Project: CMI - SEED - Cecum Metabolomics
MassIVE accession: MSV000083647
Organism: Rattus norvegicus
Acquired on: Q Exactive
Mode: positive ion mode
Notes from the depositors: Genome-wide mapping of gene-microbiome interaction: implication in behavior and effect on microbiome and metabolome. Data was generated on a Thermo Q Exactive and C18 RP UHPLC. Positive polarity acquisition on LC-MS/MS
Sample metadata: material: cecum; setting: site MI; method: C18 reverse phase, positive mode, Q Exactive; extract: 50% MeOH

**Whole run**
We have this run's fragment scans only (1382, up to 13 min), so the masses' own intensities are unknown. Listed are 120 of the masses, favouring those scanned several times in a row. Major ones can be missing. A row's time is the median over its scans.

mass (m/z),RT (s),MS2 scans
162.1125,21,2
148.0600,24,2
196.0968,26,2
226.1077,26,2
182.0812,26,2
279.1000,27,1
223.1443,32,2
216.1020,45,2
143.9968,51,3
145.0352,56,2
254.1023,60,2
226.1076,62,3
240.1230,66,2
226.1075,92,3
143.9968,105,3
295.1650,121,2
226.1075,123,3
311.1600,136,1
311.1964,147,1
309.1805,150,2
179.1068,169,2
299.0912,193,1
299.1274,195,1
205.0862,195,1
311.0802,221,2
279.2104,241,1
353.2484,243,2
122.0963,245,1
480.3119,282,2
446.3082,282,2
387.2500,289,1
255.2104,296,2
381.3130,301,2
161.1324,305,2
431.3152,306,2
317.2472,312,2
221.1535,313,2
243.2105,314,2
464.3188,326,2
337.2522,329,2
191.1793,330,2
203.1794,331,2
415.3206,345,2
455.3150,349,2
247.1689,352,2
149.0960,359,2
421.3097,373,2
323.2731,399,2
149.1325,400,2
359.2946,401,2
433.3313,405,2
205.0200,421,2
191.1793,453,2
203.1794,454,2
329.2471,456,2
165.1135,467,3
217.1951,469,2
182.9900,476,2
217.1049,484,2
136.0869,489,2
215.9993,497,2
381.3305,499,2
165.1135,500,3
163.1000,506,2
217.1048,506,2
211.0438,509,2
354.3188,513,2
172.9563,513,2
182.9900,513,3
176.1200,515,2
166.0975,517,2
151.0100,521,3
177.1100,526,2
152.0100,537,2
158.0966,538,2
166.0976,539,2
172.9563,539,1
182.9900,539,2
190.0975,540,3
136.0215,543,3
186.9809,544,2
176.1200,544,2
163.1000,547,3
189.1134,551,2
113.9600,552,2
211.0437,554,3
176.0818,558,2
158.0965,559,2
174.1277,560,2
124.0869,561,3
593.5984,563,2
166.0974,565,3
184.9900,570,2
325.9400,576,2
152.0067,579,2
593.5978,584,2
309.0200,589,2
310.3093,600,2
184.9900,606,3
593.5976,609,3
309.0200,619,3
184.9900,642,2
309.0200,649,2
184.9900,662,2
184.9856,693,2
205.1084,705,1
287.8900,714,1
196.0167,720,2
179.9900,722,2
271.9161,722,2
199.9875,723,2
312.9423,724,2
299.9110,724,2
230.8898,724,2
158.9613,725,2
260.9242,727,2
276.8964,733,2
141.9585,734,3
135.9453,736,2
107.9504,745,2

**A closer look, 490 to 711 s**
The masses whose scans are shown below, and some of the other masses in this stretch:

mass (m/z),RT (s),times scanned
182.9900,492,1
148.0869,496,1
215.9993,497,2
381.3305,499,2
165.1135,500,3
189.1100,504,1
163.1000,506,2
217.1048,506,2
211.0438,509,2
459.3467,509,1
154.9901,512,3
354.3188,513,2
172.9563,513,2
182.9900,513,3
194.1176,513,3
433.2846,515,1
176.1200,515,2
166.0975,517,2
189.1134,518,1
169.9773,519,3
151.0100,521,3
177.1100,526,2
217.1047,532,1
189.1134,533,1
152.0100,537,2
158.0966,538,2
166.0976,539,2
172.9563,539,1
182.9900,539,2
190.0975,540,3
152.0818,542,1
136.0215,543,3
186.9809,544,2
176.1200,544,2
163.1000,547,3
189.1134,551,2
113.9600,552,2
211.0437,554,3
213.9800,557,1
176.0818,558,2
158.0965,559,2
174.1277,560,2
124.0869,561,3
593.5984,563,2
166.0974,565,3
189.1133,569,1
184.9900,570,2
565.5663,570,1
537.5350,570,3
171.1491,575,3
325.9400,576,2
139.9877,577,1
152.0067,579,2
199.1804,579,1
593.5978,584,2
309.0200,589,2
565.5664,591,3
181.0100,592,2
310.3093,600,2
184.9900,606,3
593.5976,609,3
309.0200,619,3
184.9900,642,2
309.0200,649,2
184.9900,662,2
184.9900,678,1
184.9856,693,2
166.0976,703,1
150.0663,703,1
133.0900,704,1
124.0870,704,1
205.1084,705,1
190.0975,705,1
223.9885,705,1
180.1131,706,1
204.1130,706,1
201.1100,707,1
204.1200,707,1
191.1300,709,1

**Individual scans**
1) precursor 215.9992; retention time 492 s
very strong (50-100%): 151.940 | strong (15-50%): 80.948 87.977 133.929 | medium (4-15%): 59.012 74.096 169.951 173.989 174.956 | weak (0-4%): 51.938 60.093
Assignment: Likely inorganic or metal-containing ion. Estimated probability 0.80.

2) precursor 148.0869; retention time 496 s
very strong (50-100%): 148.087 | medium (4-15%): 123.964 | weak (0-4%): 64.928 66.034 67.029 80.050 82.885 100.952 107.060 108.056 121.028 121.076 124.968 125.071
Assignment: Ion formula probably C8H10N3+.

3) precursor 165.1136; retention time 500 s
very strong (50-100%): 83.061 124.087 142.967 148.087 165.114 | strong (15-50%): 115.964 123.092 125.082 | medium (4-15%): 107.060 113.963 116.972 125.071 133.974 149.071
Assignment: Ion formula probably C8H13N4+. Estimated probability 0.80.
Peak formulas, by exact mass: 165.114 C8H13N4+ (precursor); 148.087 C8H10N3+; 125.082 C5H9N4+; 124.087 C6H10N3+; 123.092 C7H11N2+; 107.060 C6H7N2+; 83.061 C4H7N2+

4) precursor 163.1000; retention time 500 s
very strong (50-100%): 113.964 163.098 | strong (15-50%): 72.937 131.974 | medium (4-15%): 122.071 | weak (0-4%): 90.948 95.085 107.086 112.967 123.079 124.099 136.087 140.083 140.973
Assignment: By mass alone: 107.086 C8H11+.

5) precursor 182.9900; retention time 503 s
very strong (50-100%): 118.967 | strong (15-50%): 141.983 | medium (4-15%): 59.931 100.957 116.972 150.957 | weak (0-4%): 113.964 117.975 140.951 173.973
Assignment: Likely inorganic or metal-containing ion. Estimated probability 0.80.

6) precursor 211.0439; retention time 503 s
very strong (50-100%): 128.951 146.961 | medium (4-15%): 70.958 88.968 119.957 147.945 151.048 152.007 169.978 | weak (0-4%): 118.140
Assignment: Likely inorganic or metal-containing ion. Estimated probability 0.80.

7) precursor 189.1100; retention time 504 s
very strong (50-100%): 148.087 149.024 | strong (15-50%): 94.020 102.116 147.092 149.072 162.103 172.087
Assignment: Unknown.

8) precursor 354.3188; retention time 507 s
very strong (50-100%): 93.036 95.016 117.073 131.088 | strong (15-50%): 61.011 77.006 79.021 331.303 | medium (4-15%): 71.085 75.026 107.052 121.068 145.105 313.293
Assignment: By mass alone: 71.085 C5H11+.

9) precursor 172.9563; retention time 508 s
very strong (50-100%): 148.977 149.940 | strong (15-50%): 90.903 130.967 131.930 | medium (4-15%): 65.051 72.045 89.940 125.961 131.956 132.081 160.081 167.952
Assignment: Likely inorganic or metal-containing ion. Estimated probability 0.80.

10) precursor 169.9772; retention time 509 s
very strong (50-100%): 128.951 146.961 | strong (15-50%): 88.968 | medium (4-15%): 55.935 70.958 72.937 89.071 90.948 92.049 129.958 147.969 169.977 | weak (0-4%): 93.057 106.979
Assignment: Likely inorganic or metal-containing ion. Estimated probability 0.80.

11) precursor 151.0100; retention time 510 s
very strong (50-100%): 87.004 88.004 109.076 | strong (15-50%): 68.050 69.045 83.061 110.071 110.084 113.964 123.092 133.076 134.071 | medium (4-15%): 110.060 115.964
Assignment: No annotation.

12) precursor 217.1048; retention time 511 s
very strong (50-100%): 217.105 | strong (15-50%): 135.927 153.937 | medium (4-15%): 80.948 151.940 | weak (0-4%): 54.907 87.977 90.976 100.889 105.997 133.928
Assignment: Likely inorganic or metal-containing ion. Estimated probability 0.80.

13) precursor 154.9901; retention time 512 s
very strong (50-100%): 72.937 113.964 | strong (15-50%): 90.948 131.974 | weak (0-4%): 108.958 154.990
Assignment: Likely inorganic or metal-containing ion. Estimated probability 0.80.

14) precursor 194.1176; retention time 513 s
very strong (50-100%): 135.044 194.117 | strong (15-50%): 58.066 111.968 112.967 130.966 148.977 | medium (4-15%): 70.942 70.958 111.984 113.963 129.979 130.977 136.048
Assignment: Ion C11H16NO2+, likely [M]+ of C11H16NO2; structure open.

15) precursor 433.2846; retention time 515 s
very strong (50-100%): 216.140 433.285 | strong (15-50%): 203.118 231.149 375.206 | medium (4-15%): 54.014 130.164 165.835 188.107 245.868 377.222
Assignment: Ion formula C28H37N2O2+; adduct and structure open. Estimated probability 0.99.
Peak formulas, by exact mass: 433.285 C28H37N2O2+ (precursor); 377.222 C24H29N2O2+; 375.206 C24H27N2O2+; 231.149 C14H19N2O+; 203.118 C12H15N2O+; 188.107 C12H14NO+

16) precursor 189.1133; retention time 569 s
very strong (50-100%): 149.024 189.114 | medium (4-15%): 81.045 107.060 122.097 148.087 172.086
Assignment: Ion C10H13N4+, likely [M+H]+ of C10H12N4; structure open.

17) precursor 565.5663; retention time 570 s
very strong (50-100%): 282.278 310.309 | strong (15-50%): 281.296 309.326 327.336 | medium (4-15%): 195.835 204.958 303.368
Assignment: Ion formula C36H73N2O2+; adduct and structure open.

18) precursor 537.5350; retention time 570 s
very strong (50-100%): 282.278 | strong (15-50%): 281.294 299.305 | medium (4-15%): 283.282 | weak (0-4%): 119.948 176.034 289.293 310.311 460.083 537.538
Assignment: [M+H]+ of C34H68N2O2; a weak lead is N-[2-(hexadecanoylamino)ethyl]hexadecanamide, CCCCCCCCCCCCCCCC(=O)NCCNC(=O)CCCCCCCCCCCCCCC or something close to it. Estimated probability 0.68.
Peak formulas, by exact mass: 537.538 C34H69N2O2+ (precursor); 299.305 C18H39N2O+; 282.278 C18H36NO+; 281.294 C18H37N2+

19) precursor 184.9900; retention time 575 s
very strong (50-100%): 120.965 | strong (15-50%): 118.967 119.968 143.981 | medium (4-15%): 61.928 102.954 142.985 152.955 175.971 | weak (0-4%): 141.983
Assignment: Likely inorganic or metal-containing ion. Estimated probability 0.80.

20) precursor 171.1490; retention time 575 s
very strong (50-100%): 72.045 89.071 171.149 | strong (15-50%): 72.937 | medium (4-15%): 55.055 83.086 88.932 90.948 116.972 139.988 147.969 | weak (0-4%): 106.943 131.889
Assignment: [M+H]+ of C9H18N2O; best candidate, uncertain: 3-Cyclohexyl-1,1-dimethylurea, CN(C)C(=O)NC1CCCCC1. Estimated probability 0.58.
Candidates for C9H18N2O [M+H]+, with the chance of each: 3-Cyclohexyl-1,1-dimethylurea, CN(C)C(=O)NC1CCCCC1, p=0.58; none of these, p=0.42
Peak formulas, by exact mass: 171.149 C9H19N2O+ (precursor); 89.071 C3H9N2O+; 83.086 C6H11+; 72.045 C3H6NO+; 55.055 C4H7+

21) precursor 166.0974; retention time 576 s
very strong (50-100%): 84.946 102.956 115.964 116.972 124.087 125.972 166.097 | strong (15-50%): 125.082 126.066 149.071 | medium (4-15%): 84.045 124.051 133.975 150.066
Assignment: Ion formula C8H12N3O+; adduct and structure open. A better scan would help confirm this. Much of the strong signal is not assigned to this ion.

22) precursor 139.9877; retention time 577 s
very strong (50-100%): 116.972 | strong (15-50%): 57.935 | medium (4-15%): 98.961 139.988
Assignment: Likely inorganic or metal-containing ion. Estimated probability 0.80.

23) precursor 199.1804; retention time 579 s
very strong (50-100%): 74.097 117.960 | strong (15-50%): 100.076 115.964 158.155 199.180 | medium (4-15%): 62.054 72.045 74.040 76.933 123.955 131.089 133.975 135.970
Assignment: Ion C11H23N2O+, likely [M+H]+ of C11H22N2O; structure open. Estimated probability 0.76.
Candidates for C11H22N2O [M+H]+, with the chance of each: 3-cyclohexyl-1,1-diethylurea, CCN(CC)C(=O)NC1CCCCC1, p=0.49; none of these, p=0.51
Peak formulas, by exact mass: 199.180 C11H23N2O+ (precursor); 158.155 C9H20NO+; 100.076 C5H10NO+; 74.097 C4H12N+; 72.045 C3H6NO+

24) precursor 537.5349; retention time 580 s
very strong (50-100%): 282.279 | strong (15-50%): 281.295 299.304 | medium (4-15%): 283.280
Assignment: [M+H]+ of C34H68N2O2; a weak lead is N-[2-(hexadecanoylamino)ethyl]hexadecanamide, CCCCCCCCCCCCCCCC(=O)NCCNC(=O)CCCCCCCCCCCCCCC or something close to it. Estimated probability 0.68. Class: Fatty Acyls.
Peak formulas, by exact mass: 299.304 C18H39N2O+; 282.279 C18H36NO+; 281.295 C18H37N2+

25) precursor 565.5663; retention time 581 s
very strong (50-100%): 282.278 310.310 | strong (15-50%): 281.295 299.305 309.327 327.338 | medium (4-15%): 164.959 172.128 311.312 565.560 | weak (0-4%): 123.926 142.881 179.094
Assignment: Likely N-[2-(hexadecanoylamino)ethyl]octadecanamide, CCCCCCCCCCCCCCCCCC(=O)NCCNC(=O)CCCCCCCCCCCCCCC or a close isomer (C36H72N2O2, [M+H]+). Estimated probability 0.73.
Peak formulas, by exact mass: 565.560 C36H73N2O2+ (precursor); 327.338 C20H43N2O+; 310.310 C20H40NO+; 309.327 C20H41N2+; 299.305 C18H39N2O+; 282.278 C18H36NO+; 281.295 C18H37N2+

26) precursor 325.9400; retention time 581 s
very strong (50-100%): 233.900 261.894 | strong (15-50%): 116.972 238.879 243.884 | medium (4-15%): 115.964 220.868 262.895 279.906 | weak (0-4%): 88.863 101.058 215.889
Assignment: Likely inorganic or metal-containing ion. Estimated probability 0.80.

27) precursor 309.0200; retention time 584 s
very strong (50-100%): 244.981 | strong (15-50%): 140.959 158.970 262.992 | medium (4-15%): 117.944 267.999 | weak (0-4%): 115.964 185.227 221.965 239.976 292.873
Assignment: Likely inorganic or metal-containing ion. Estimated probability 0.80.

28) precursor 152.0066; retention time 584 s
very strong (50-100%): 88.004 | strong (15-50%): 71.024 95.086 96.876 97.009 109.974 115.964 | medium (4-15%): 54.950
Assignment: By mass alone: 71.024 C2H3N2O+.

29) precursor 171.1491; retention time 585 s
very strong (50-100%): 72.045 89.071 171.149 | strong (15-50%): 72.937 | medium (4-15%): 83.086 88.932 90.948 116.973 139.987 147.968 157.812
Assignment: [M+H]+ of C9H18N2O; best candidate, uncertain: 3-Cyclohexyl-1,1-dimethylurea, CN(C)C(=O)NC1CCCCC1. Estimated probability 0.58.
Candidates for C9H18N2O [M+H]+, with the chance of each: 3-Cyclohexyl-1,1-dimethylurea, CN(C)C(=O)NC1CCCCC1, p=0.58; none of these, p=0.42
Peak formulas, by exact mass: 171.149 C9H19N2O+ (precursor); 89.071 C3H9N2O+; 83.086 C6H11+; 72.045 C3H6NO+

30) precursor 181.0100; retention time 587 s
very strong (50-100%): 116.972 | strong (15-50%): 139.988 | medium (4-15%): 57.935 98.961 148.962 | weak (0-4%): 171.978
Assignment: Likely inorganic or metal-containing ion. Estimated probability 0.80.

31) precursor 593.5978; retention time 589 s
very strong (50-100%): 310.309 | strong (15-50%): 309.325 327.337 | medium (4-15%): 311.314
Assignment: Likely CCCCCCCCCCCCCCCCCC(=O)NCCNC(=O)CCCCCCCCCCCCCCCCC or a close isomer (C38H76N2O2, [M+H]+). Estimated probability 0.75.
Peak formulas, by exact mass: 327.337 C20H43N2O+; 310.309 C20H40NO+; 309.325 C20H41N2+

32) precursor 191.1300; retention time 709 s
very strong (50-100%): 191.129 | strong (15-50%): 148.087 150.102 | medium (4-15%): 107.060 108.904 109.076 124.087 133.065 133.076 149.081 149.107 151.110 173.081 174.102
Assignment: Ion formula C10H15N4+; adduct and structure open. Estimated probability 0.99.
Peak formulas, by exact mass: 191.129 C10H15N4+ (precursor); 174.102 C10H12N3+; 151.110 C8H13N3+•; 150.102 C8H12N3+; 149.107 C9H13N2+; 149.081 C7H9N4+; 148.087 C8H10N3+; 133.076 C8H9N2+; 124.087 C6H10N3+; 109.076 C6H9N2+; 107.060 C6H7N2+

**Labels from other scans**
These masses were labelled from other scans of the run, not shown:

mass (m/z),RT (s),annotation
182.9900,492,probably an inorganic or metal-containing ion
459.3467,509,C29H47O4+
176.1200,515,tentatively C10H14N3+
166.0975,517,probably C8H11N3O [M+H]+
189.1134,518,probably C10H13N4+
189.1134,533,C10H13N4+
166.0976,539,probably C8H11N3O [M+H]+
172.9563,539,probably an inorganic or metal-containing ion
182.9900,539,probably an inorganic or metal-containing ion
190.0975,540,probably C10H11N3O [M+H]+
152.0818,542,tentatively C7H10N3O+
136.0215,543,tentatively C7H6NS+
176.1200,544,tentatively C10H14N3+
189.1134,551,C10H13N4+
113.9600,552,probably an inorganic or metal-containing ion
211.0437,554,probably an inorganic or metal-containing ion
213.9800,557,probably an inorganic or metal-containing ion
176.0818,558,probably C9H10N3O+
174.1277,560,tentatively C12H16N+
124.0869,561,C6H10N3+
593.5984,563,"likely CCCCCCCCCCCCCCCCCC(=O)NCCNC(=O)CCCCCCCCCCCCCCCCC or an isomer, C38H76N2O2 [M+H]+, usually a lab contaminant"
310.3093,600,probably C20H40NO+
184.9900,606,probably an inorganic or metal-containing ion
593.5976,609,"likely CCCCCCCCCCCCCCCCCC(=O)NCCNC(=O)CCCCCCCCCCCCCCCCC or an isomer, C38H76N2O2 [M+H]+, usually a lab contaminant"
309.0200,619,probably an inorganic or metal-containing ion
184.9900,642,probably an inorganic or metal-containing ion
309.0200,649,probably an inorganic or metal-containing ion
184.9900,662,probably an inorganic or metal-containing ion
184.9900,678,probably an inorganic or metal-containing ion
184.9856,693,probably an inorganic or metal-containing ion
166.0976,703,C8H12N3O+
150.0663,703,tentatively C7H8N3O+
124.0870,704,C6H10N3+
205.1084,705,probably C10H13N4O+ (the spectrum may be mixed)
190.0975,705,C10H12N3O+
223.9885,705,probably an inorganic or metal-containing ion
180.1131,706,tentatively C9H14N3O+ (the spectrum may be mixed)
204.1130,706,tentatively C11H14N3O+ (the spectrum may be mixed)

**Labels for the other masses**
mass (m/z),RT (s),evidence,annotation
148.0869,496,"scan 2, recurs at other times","tentatively C8H10N3+ (perhaps background, or a peak's tail)"
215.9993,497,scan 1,probably an inorganic or metal-containing ion
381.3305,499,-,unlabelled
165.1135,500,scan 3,tentatively C8H13N4+
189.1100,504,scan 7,unlabelled
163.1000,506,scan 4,unlabelled
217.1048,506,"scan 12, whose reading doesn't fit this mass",unlabelled
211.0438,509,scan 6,probably an inorganic or metal-containing ion
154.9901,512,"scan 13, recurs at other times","probably an inorganic or metal-containing ion (perhaps background, or a peak's tail)"
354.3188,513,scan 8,unlabelled
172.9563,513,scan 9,probably an inorganic or metal-containing ion
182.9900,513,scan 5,probably an inorganic or metal-containing ion
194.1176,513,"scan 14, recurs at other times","probably C11H16NO2 [M]+ (perhaps background, or a peak's tail)"
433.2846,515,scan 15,C28H37N2O2+
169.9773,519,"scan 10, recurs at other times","probably an inorganic or metal-containing ion (perhaps background, or a peak's tail)"
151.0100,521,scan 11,unlabelled
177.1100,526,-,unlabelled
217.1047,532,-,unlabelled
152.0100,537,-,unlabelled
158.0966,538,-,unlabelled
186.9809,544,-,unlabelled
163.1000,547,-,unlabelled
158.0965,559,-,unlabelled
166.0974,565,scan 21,probably C8H12N3O+ (the spectrum may be mixed)
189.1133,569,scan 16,probably C10H12N4 [M+H]+
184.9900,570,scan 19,probably an inorganic or metal-containing ion
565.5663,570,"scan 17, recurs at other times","probably C36H73N2O2+ (perhaps background, or a peak's tail)"
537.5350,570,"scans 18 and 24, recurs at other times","tentatively N-[2-(hexadecanoylamino)ethyl]hexadecanamide or an isomer, C34H68N2O2 [M+H]+, usually a lab contaminant (perhaps background, or a peak's tail)"
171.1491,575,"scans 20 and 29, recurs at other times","tentatively 3-Cyclohexyl-1,1-dimethylurea, C9H18N2O [M+H]+ (perhaps background, or a peak's tail)"
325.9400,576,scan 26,probably an inorganic or metal-containing ion
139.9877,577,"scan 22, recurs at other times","probably an inorganic or metal-containing ion (perhaps background, or a peak's tail)"
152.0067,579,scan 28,unlabelled
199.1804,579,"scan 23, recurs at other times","probably C11H22N2O [M+H]+ (perhaps background, or a peak's tail)"
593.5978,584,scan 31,"likely CCCCCCCCCCCCCCCCCC(=O)NCCNC(=O)CCCCCCCCCCCCCCCCC or an isomer, C38H76N2O2 [M+H]+, usually a lab contaminant"
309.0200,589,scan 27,probably an inorganic or metal-containing ion
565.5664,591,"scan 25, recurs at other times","likely N-[2-(hexadecanoylamino)ethyl]octadecanamide or an isomer, C36H72N2O2 [M+H]+, usually a lab contaminant (perhaps background, or a peak's tail)"
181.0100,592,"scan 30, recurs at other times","probably an inorganic or metal-containing ion (perhaps background, or a peak's tail)"
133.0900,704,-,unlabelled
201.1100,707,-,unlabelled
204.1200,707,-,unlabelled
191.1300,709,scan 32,C10H15N4+